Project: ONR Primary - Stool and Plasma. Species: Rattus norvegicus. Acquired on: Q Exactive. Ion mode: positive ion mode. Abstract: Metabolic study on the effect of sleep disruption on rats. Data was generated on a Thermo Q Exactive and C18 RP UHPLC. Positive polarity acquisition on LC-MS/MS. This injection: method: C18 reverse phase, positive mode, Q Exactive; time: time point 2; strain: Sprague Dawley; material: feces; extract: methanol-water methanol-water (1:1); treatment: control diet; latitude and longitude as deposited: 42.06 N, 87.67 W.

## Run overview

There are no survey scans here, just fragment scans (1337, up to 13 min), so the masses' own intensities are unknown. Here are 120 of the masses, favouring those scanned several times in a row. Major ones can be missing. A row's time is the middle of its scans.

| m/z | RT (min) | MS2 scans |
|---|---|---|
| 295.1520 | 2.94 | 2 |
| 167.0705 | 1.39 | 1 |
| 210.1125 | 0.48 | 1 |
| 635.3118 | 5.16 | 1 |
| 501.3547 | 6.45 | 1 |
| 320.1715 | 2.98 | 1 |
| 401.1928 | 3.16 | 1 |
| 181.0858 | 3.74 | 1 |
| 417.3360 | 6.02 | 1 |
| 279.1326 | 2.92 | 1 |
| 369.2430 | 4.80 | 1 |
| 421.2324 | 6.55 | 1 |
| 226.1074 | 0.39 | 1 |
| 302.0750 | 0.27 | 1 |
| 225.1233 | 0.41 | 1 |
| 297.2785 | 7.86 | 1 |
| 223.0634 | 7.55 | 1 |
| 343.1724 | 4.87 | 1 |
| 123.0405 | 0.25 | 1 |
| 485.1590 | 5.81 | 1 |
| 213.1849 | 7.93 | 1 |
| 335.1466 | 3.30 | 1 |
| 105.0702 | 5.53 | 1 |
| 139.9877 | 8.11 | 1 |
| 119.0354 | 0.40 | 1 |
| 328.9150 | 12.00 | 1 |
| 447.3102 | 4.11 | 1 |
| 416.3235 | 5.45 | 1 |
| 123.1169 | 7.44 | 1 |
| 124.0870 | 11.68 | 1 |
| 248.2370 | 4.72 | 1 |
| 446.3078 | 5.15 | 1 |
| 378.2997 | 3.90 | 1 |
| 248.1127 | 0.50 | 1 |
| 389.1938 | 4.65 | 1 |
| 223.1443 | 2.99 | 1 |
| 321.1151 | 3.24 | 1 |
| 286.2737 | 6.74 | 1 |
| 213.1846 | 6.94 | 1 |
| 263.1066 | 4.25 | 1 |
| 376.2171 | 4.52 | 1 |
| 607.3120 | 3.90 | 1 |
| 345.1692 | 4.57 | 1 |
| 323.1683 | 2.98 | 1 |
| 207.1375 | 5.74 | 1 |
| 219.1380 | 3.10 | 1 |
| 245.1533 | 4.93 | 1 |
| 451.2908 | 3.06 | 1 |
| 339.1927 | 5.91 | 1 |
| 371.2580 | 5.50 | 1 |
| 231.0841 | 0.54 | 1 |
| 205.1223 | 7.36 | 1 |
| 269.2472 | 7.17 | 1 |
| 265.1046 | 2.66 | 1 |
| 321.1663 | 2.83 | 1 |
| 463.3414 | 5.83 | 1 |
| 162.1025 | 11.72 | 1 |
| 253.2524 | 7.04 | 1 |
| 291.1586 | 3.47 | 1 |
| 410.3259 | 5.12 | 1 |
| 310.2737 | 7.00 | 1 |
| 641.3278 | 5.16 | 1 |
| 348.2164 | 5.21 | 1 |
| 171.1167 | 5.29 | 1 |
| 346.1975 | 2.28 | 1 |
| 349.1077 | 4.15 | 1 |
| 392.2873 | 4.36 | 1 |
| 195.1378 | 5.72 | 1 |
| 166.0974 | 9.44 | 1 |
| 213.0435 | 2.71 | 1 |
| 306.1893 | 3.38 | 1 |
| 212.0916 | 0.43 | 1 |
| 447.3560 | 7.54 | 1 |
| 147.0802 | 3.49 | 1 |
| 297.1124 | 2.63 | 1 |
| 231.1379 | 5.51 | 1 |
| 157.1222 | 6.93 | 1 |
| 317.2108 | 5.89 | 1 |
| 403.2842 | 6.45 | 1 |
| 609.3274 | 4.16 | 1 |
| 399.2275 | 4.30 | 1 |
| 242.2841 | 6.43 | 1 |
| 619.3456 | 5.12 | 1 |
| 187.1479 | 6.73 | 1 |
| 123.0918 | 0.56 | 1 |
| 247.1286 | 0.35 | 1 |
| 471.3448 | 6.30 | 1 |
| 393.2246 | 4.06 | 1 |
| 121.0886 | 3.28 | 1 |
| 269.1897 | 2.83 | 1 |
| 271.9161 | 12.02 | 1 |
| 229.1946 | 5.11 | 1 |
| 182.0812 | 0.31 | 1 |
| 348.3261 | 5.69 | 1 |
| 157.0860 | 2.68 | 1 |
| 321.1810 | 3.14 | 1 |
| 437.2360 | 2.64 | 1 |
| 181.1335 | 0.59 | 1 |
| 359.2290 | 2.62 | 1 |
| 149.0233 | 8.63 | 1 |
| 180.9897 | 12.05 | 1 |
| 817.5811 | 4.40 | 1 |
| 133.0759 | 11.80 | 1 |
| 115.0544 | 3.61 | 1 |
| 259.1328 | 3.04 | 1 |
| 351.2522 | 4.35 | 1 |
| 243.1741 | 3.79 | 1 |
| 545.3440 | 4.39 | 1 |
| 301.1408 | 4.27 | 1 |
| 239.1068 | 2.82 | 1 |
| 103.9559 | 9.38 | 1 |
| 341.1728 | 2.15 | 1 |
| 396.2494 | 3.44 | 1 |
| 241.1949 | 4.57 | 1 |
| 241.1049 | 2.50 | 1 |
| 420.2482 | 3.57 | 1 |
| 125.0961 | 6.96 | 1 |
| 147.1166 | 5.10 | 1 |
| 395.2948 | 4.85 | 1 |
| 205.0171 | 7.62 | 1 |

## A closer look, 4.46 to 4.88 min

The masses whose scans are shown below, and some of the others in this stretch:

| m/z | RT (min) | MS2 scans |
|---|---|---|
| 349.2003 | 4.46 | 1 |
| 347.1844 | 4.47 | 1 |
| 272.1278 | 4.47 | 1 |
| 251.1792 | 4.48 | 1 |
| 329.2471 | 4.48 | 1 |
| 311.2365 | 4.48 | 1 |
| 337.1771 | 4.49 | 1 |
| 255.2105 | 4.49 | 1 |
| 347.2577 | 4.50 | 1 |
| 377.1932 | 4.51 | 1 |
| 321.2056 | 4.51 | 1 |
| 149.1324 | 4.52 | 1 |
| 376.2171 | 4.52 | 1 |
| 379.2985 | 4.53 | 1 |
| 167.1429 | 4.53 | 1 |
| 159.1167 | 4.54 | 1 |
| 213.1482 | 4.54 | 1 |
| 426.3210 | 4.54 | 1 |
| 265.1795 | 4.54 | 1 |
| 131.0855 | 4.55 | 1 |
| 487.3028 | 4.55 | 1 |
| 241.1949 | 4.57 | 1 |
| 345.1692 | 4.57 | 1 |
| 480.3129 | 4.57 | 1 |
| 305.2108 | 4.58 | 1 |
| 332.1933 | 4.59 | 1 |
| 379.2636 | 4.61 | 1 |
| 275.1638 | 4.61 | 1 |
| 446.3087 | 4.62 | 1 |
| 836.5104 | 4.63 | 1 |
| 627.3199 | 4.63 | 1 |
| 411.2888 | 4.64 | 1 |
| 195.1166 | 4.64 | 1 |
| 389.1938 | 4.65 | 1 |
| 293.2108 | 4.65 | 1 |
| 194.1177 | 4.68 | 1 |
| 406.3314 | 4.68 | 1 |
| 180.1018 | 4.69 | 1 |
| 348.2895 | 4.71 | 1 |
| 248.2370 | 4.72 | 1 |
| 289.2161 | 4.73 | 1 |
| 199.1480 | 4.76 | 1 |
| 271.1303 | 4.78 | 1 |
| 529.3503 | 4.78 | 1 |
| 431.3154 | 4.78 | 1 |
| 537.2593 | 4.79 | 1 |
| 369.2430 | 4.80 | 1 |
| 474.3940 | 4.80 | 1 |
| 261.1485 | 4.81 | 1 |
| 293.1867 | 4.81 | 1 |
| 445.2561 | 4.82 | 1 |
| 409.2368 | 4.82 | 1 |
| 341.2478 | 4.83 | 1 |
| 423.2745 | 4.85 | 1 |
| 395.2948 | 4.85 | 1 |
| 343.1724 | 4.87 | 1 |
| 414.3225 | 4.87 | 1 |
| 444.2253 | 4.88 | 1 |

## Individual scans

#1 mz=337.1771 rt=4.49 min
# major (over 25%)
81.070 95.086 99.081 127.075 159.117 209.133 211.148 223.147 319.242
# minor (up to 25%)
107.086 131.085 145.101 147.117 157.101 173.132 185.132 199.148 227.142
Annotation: Tentative composition C20H26NaO3+. A better scan would help confirm this.
Chance of each structure for C20H26O3 [M+Na]+: 4-Oxoretinoic acid, CC(C=CC1=C(C)C(=O)CCC1(C)C)=CC=CC(C)=CC(=O)O: 26%; other: 74%
Peaks: 81.070: C6H9+; 95.086: C7H11+; 99.081: C6H11O+; 107.086: C8H11+; 127.075: C7H11O2+; 131.085: C10H11+; 145.101: C11H13+; 147.117: C11H15+; 157.101: C12H13+; 159.117: C12H15+; 173.132: C13H17+; 185.132: C14H17+; 199.148: C15H19+; 209.133: C16H17+; 211.148: C16H19+; 223.147: C17H19+

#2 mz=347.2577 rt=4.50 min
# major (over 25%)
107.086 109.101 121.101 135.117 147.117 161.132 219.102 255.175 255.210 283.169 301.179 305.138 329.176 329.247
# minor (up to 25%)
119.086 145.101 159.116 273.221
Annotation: The ion is C22H35O3+. Class: Steroids and steroid derivatives.
Peaks: 107.086: C8H11+; 109.101: C8H13+; 119.086: C9H11+; 121.101: C9H13+; 135.117: C10H15+; 145.101: C11H13+; 147.117: C11H15+; 159.116: C12H15+; 161.132: C12H17+; 219.102: C13H15O3+; 255.210: C19H27+; 273.221: C19H29O+

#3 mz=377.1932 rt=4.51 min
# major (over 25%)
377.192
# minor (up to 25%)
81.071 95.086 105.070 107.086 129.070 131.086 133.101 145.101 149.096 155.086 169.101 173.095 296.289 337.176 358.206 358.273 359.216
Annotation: Tentative composition C19H30NaO6+. This ion alone may not settle the call.
Peaks: 81.071: C6H9+; 95.086: C7H11+; 105.070: C8H9+; 107.086: C8H11+; 129.070: C10H9+; 131.086: C10H11+; 133.101: C10H13+; 145.101: C11H13+; 149.096: C10H13O+; 155.086: C12H11+; 169.101: C13H13+; 377.192: C19H30NaO6+ precursor

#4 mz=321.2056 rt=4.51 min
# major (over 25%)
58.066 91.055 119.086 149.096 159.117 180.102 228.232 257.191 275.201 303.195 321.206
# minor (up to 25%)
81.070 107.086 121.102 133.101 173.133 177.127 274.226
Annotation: Ion C19H29O4+, likely [M+H]+ of C19H28O4; structure open.
Peaks: 81.070: C6H9+; 91.055: C7H7+; 107.086: C8H11+; 119.086: C9H11+; 121.102: C9H13+; 133.101: C10H13+; 149.096: C10H13O+; 159.117: C12H15+; 173.133: C13H17+; 177.127: C12H17O+; 257.191: C18H25O+; 275.201: C18H27O2+; 303.195: C19H27O3+; 321.206: C19H29O4+ precursor

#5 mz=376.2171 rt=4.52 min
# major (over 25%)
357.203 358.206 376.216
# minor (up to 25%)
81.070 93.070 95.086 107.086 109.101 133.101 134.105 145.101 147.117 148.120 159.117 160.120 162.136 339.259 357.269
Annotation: Ion C20H32NaO5+, likely [M+Na]+ of C20H32O5; structure open. The selected precursor is its M+1 isotope peak.

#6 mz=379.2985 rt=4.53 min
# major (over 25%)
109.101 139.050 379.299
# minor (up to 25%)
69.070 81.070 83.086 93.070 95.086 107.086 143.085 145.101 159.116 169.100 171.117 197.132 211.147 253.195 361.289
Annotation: The ion is C27H39O+.
Peaks: 69.070: C5H9+; 81.070: C6H9+; 83.086: C6H11+; 93.070: C7H9+; 95.086: C7H11+; 107.086: C8H11+; 109.101: C8H13+; 143.085: C11H11+; 145.101: C11H13+; 159.116: C12H15+; 169.100: C13H13+; 171.117: C13H15+; 197.132: C15H17+; 211.147: C16H19+; 253.195: C19H25+; 361.289: C27H37+; 379.299: C27H39O+ precursor

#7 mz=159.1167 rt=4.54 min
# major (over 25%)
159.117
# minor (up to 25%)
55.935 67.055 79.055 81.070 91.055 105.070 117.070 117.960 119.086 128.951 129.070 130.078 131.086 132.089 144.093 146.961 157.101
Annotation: The ion is C12H15+.
Peaks: 67.055: C5H7+; 79.055: C6H7+; 81.070: C6H9+; 91.055: C7H7+; 105.070: C8H9+; 117.070: C9H9+; 119.086: C9H11+; 129.070: C10H9+; 131.086: C10H11+; 144.093: C11H12+•; 159.117: C12H15+ precursor

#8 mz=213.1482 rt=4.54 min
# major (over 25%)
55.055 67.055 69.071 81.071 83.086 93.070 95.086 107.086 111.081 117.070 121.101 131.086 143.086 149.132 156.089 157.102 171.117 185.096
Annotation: Neutral losses: CH2O2 + H2O to 149.132. Fragments with one fitting formula: 149.132 C11H17+, 121.101 C9H13+, 111.081 C7H11O+, 107.086 C8H11+, 95.086 C7H11+, 93.070 C7H9+, 83.086 C6H11+.

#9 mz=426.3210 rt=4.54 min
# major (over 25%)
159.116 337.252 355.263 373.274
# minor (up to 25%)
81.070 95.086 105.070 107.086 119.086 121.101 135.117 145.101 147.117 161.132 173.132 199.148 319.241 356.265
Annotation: [M+NH4]+ of C24H40O5, probably Muricholic acid, CC(CCC(=O)O)C1CCC2C3C(O)C(O)C4CC(O)CCC4(C)C3CCC12C. Class: Steroids and steroid derivatives.
Chance of each structure for C24H40O5 [M+NH4]+: Muricholic acid, CC(CCC(=O)O)C1CCC2C3C(O)C(O)C4CC(O)CCC4(C)C3CCC12C: 73%; CC(CCC(=O)O)C1CCC2C3C(O)CC4CC(O)CCC4(C)C3C(O)CC12C: 5%; other: 22%
Peaks: 81.070: C6H9+; 95.086: C7H11+; 105.070: C8H9+; 107.086: C8H11+; 119.086: C9H11+; 121.101: C9H13+; 135.117: C10H15+; 145.101: C11H13+; 147.117: C11H15+; 159.116: C12H15+; 161.132: C12H17+; 173.132: C13H17+; 199.148: C15H19+; 355.263: C24H35O2+; 373.274: C24H37O3+

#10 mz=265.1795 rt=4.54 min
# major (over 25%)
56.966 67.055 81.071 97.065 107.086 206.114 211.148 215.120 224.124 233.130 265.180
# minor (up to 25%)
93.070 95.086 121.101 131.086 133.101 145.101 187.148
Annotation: The ion is C16H25O3+.
Peaks: 67.055: C5H7+; 81.071: C6H9+; 93.070: C7H9+; 95.086: C7H11+; 97.065: C6H9O+; 107.086: C8H11+; 121.101: C9H13+; 131.086: C10H11+; 133.101: C10H13+; 145.101: C11H13+; 187.148: C14H19+; 211.148: C16H19+; 265.180: C16H25O3+ precursor

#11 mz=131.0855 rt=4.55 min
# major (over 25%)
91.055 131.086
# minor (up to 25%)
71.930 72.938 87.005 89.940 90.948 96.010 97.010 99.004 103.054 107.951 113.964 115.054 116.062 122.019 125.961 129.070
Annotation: Neutral losses: C2H4 to 103.054. Fragments with one fitting formula: 129.070 C10H9+, 115.054 C9H7+, 103.054 C8H7+, 91.055 C7H7+.

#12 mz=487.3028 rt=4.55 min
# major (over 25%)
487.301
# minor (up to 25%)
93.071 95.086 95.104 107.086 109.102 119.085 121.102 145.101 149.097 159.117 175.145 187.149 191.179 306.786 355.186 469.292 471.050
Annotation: Ion C27H44NaO6+, likely [M+Na]+ of C27H44O6; structure open.
Chance of each structure for C27H44O6 [M+Na]+: Ecdysone, CC(C(O)CCC(C)(C)O)C1CCC2(O)C3=CC(=O)C4CC(O)C(O)CC4(C)C3CCC12C: 29%; Ponasterone A, CC(C)CCC(O)C(C)(O)C1CCC2(O)C3=CC(=O)C4CC(O)C(O)CC4(C)C3CCC12C: 6%; 2-Deoxy-20-hydroxyecdysone, CC(C)(O)CCC(O)C(C)(O)C1CCC2(O)C3=CC(=O)C4CC(O)CCC4(C)C3CCC12C: 3%; other: 62%
Peaks: 93.071: C7H9+; 95.086: C7H11+; 107.086: C8H11+; 109.102: C8H13+; 119.085: C9H11+; 145.101: C11H13+; 149.097: C10H13O+; 159.117: C12H15+; 187.149: C14H19+; 191.179: C14H23+; 469.292: C27H42NaO5+; 487.301: C27H44NaO6+ precursor

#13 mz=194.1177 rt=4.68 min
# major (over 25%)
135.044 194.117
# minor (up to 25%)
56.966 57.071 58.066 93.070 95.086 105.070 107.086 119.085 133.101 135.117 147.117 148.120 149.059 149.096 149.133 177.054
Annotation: The ion is C11H16NO2+.
Peaks: 57.071: C4H9+; 58.066: C3H8N+; 93.070: C7H9+; 95.086: C7H11+; 105.070: C8H9+; 107.086: C8H11+; 119.085: C9H11+; 133.101: C10H13+; 135.044: C8H7O2+; 135.117: C10H15+; 149.059: C9H9O2+; 149.096: C10H13O+; 194.117: C11H16NO2+ precursor

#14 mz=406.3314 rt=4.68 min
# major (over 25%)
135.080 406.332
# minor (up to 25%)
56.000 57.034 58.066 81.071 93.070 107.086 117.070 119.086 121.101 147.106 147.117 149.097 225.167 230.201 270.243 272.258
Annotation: Ion C25H44NO3+, likely [M]+ of C25H44NO3; structure open.
Chance of each structure for C25H44NO3 [M]+: CC(O)c1ccc(C[N+](C)(C)CCCCCCCCCCCCCC(=O)O)cc1 (in silico): 7%; CCCCCCCCCCCCOC(=O)C[N+](C)(C)C(C)C(O)c1ccccc1 (in silico): 4%; other: 89%
Peaks: 57.034: C3H5O+; 58.066: C3H8N+; 81.071: C6H9+; 93.070: C7H9+; 107.086: C8H11+; 117.070: C9H9+; 119.086: C9H11+; 121.101: C9H13+; 135.080: C9H11O+; 147.117: C11H15+; 149.097: C10H13O+; 270.243: C16H32NO2+; 272.258: C16H34NO2+; 406.332: C25H44NO3+ precursor

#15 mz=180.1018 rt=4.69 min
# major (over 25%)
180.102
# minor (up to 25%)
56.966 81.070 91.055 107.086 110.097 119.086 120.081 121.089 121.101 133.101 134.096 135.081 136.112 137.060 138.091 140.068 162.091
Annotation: The ion is C10H14NO2+.
Peaks: 81.070: C6H9+; 91.055: C7H7+; 107.086: C8H11+; 110.097: C7H12N+; 119.086: C9H11+; 120.081: C8H10N+; 121.089: C8H11N+•; 121.101: C9H13+; 134.096: C9H12N+; 135.081: C9H11O+; 136.112: C9H14N+; 137.060: C8H9O2+; 138.091: C8H12NO+; 162.091: C10H12NO+; 180.102: C10H14NO2+ precursor

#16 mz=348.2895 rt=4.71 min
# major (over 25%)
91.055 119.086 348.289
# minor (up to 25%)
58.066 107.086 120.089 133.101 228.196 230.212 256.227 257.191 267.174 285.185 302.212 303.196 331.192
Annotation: The ion is C22H38NO2+.
Peaks: 58.066: C3H8N+; 91.055: C7H7+; 119.086: C9H11+; 228.196: C13H26NO2+; 256.227: C15H30NO2+; 348.289: C22H38NO2+ precursor

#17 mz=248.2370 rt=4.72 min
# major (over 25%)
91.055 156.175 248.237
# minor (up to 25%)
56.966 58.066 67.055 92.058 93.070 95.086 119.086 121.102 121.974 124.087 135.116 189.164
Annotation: [M]+ of C17H30N, probably Benzyl-dimethyl-octylammonium, CCCCCCCC[N+](C)(C)Cc1ccccc1. Class: Benzene and substituted derivatives.
Chance of each structure for C17H30N [M]+: Benzyl-dimethyl-octylammonium, CCCCCCCC[N+](C)(C)Cc1ccccc1: 75%; other: 25%
Peaks: 58.066: C3H8N+ dimethyliminium; 91.055: C7H7+ benzyl/tropylium; 93.070: C7H9+; 95.086: C7H11+; 119.086: C9H11+; 121.102: C9H13+; 135.116: C10H15+; 156.175: C10H22N+; 189.164: C14H21+; 248.237: C17H30N+ precursor

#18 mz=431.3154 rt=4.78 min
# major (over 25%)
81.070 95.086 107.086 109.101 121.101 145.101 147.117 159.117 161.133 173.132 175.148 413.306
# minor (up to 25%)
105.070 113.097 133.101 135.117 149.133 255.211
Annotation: [M+H-2H2O]+ of C27H46O6; probably CC(CCCC(CO)C(=O)O)C1CCC2C3C(O)CC4CC(O)CCC4(C)C3CC(O)C12C or a near isomer. Class: Steroids and steroid derivatives.
Chance of each structure for C27H46O6 [M+H-2H2O]+: CC(CCCC(CO)C(=O)O)C1CCC2C3C(O)CC4CC(O)CCC4(C)C3CC(O)C12C: 31%; CC(CCC(O)C(C)C(=O)O)C1CCC2C3C(O)CC4CC(O)CCC4(C)C3CC(O)C12C: 7%; CC(CC(O)CC(C)C1CCC2C3C(O)CC4CC(O)CCC4(C)C3CC(O)C12C)C(=O)O: 4%; other: 58%
Peaks: 81.070: C6H9+; 95.086: C7H11+; 105.070: C8H9+; 107.086: C8H11+; 109.101: C8H13+; 113.097: C7H13O+; 121.101: C9H13+; 133.101: C10H13+; 135.117: C10H15+; 145.101: C11H13+; 147.117: C11H15+; 149.133: C11H17+; 159.117: C12H15+; 161.133: C12H17+; 173.132: C13H17+; 175.148: C13H19+; 255.211: C19H27+; 413.306: C27H41O3+

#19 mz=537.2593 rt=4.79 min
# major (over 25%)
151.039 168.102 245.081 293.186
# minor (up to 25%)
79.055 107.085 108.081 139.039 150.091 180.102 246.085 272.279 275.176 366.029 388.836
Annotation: Ranked ion formulas (unconfirmed): C30H37N2O7+, score 0.78. Assuming C30H37N2O7+: assigned ions: 293.186 C16H25N2O3+, 275.176 C16H23N2O2+, 245.081 C14H13O4+, 180.102 C10H14NO2+, 168.102 C9H14NO2+, 151.039 C8H7O3+, 150.091 C9H12NO+, 139.039 C7H7O3+, 108.081 C7H10N+, 107.085 C8H11+.

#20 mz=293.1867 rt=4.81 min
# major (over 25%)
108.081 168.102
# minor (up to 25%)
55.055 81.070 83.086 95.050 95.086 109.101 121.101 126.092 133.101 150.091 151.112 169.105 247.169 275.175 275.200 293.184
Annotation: Tentative composition C16H25N2O3+. A better scan would help confirm this.
Peaks: 83.086: C6H11+; 108.081: C7H10N+; 126.092: C7H12NO+; 150.091: C9H12NO+; 151.112: C10H15O+; 168.102: C9H14NO2+; 293.184: C16H25N2O3+ precursor

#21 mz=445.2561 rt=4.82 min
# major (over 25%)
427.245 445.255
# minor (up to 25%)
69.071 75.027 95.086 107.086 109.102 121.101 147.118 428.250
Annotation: Ion C24H38NaO6+, likely [M+Na]+ of C24H38O6; structure open.
Peaks: 95.086: C7H11+; 427.245: C24H36NaO5+; 445.255: C24H38NaO6+ precursor

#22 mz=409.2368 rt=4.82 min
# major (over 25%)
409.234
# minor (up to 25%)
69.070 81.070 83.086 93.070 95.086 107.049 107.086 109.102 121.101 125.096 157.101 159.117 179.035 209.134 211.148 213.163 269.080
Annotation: Ranked ion formulas (unconfirmed): C26H33O4+, score 0.74. Assuming C26H33O4+: assigned product ions: 269.080 C16H13O4+, 213.163 C16H21+, 211.148 C16H19+, 179.035 C9H7O4+, 159.117 C12H15+, 157.101 C12H13+, 125.096 C8H13O+, 121.101 C9H13+, 109.102 C8H13+, 107.086 C8H11+, 107.049 C7H7O+, 95.086 C7H11+, 93.070 C7H9+, 83.086 C6H11+, 81.070 C6H9+, 69.070 C5H9+.

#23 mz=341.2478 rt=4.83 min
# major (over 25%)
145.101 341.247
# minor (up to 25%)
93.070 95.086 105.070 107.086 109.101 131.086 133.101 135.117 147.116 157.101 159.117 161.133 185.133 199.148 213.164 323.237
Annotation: The ion is C23H33O2+. Class: Steroids and steroid derivatives.
Peaks: 93.070: C7H9+; 95.086: C7H11+; 105.070: C8H9+; 107.086: C8H11+; 109.101: C8H13+; 131.086: C10H11+; 133.101: C10H13+; 135.117: C10H15+; 145.101: C11H13+; 147.116: C11H15+; 157.101: C12H13+; 159.117: C12H15+; 161.133: C12H17+; 185.133: C14H17+; 199.148: C15H19+; 213.164: C16H21+; 323.237: C23H31O+; 341.247: C23H33O2+ precursor

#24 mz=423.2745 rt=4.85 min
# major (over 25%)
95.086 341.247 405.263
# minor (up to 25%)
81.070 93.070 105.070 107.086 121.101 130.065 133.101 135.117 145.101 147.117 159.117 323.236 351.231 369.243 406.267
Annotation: Comes out with scan 21, and together they fit one molecule, C24H38O6, as [M+Na]+ there and [M+H]+ here. The ion is then C24H39O6+.
Peaks: 81.070: C6H9+; 93.070: C7H9+; 95.086: C7H11+; 105.070: C8H9+; 107.086: C8H11+; 121.101: C9H13+; 133.101: C10H13+; 135.117: C10H15+; 145.101: C11H13+; 147.117: C11H15+; 159.117: C12H15+; 323.236: C23H31O+; 341.247: C23H33O2+; 369.243: C24H33O3+; 405.263: C24H37O5+

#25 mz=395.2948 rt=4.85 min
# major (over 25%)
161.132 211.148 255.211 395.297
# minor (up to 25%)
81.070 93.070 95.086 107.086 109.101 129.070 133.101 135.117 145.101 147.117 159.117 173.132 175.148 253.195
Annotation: Tentative composition C27H39O2+. This ion alone may not settle the call.
Peaks: 81.070: C6H9+; 93.070: C7H9+; 95.086: C7H11+; 107.086: C8H11+; 109.101: C8H13+; 129.070: C10H9+; 133.101: C10H13+; 135.117: C10H15+; 145.101: C11H13+; 147.117: C11H15+; 159.117: C12H15+; 161.132: C12H17+; 173.132: C13H17+; 175.148: C13H19+; 211.148: C16H19+; 253.195: C19H25+; 255.211: C19H27+; 395.297: C27H39O2+ precursor

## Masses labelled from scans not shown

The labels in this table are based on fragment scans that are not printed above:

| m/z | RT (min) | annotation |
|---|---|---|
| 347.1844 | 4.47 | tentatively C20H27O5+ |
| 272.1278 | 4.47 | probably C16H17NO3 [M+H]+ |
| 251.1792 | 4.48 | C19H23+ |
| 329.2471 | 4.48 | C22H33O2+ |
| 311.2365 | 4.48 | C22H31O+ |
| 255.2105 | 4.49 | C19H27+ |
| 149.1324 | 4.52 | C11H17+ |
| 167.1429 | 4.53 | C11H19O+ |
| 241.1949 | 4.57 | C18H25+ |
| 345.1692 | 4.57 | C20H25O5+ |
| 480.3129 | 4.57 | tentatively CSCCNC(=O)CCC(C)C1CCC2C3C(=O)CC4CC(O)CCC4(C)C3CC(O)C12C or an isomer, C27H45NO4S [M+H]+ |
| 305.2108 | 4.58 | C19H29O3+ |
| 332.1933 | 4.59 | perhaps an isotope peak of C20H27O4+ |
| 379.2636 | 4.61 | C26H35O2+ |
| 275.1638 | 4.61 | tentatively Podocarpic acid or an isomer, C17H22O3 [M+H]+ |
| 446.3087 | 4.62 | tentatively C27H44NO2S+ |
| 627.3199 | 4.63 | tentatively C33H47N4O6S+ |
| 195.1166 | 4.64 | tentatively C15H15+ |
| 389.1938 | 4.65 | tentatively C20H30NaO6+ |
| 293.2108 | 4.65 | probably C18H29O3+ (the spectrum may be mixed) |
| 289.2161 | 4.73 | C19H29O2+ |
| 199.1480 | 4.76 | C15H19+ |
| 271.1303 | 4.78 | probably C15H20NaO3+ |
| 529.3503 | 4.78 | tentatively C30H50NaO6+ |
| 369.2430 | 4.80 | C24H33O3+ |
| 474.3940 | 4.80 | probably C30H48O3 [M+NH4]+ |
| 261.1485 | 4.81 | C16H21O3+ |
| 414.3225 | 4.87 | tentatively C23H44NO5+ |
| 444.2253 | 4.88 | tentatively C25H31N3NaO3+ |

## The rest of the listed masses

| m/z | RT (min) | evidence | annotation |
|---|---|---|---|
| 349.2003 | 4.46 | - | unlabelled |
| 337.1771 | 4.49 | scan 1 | tentatively C20H26NaO3+ |
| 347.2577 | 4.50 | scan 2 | C22H35O3+ |
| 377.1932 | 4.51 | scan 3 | tentatively C19H30NaO6+ |
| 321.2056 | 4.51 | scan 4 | probably C19H28O4 [M+H]+ |
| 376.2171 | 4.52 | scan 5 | perhaps an isotope peak of C20H32NaO5+ |
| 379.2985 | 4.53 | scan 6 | C27H39O+ |
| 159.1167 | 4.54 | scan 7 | C12H15+ |
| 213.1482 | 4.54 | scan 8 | unlabelled |
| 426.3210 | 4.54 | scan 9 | likely Muricholic acid, C24H40O5 [M+NH4]+ |
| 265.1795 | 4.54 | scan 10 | C16H25O3+ |
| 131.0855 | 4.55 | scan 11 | unlabelled |
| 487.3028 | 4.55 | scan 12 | probably C27H44O6 [M+Na]+ |
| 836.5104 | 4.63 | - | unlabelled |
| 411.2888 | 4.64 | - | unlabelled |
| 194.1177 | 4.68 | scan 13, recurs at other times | C11H16NO2+ (perhaps background, or a peak's tail) |
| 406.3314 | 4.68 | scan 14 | probably C25H44NO3 [M]+ |
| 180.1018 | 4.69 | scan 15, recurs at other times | C10H14NO2+ (perhaps background, or a peak's tail) |
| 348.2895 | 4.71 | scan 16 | C22H38NO2+ |
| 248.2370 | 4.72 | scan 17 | likely Benzyl-dimethyl-octylammonium, C17H30N [M]+, usually a lab contaminant |
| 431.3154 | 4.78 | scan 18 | likely CC(CCCC(CO)C(=O)O)C1CCC2C3C(O)CC4CC(O)CCC4(C)C3CC(O)C12C or an isomer, C27H46O6 [M+H-2H2O]+ |
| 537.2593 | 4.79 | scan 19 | unlabelled |
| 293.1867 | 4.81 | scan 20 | tentatively C16H25N2O3+ |
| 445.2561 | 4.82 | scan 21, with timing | probably [M+Na]+ of the molecule that gives 423.2745 (C24H38O6) |
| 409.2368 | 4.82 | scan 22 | unlabelled |
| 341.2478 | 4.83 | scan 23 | C23H33O2+ |
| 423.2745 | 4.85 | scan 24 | probably C24H38O6 [M+H]+ |
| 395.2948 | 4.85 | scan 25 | tentatively C27H39O2+ |
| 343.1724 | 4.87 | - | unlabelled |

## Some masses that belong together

- At 4.85 min, 2 masses probably come from one molecule, C24H38O6: 423.2745 [M+H]+ and 445.2561 [M+Na]+.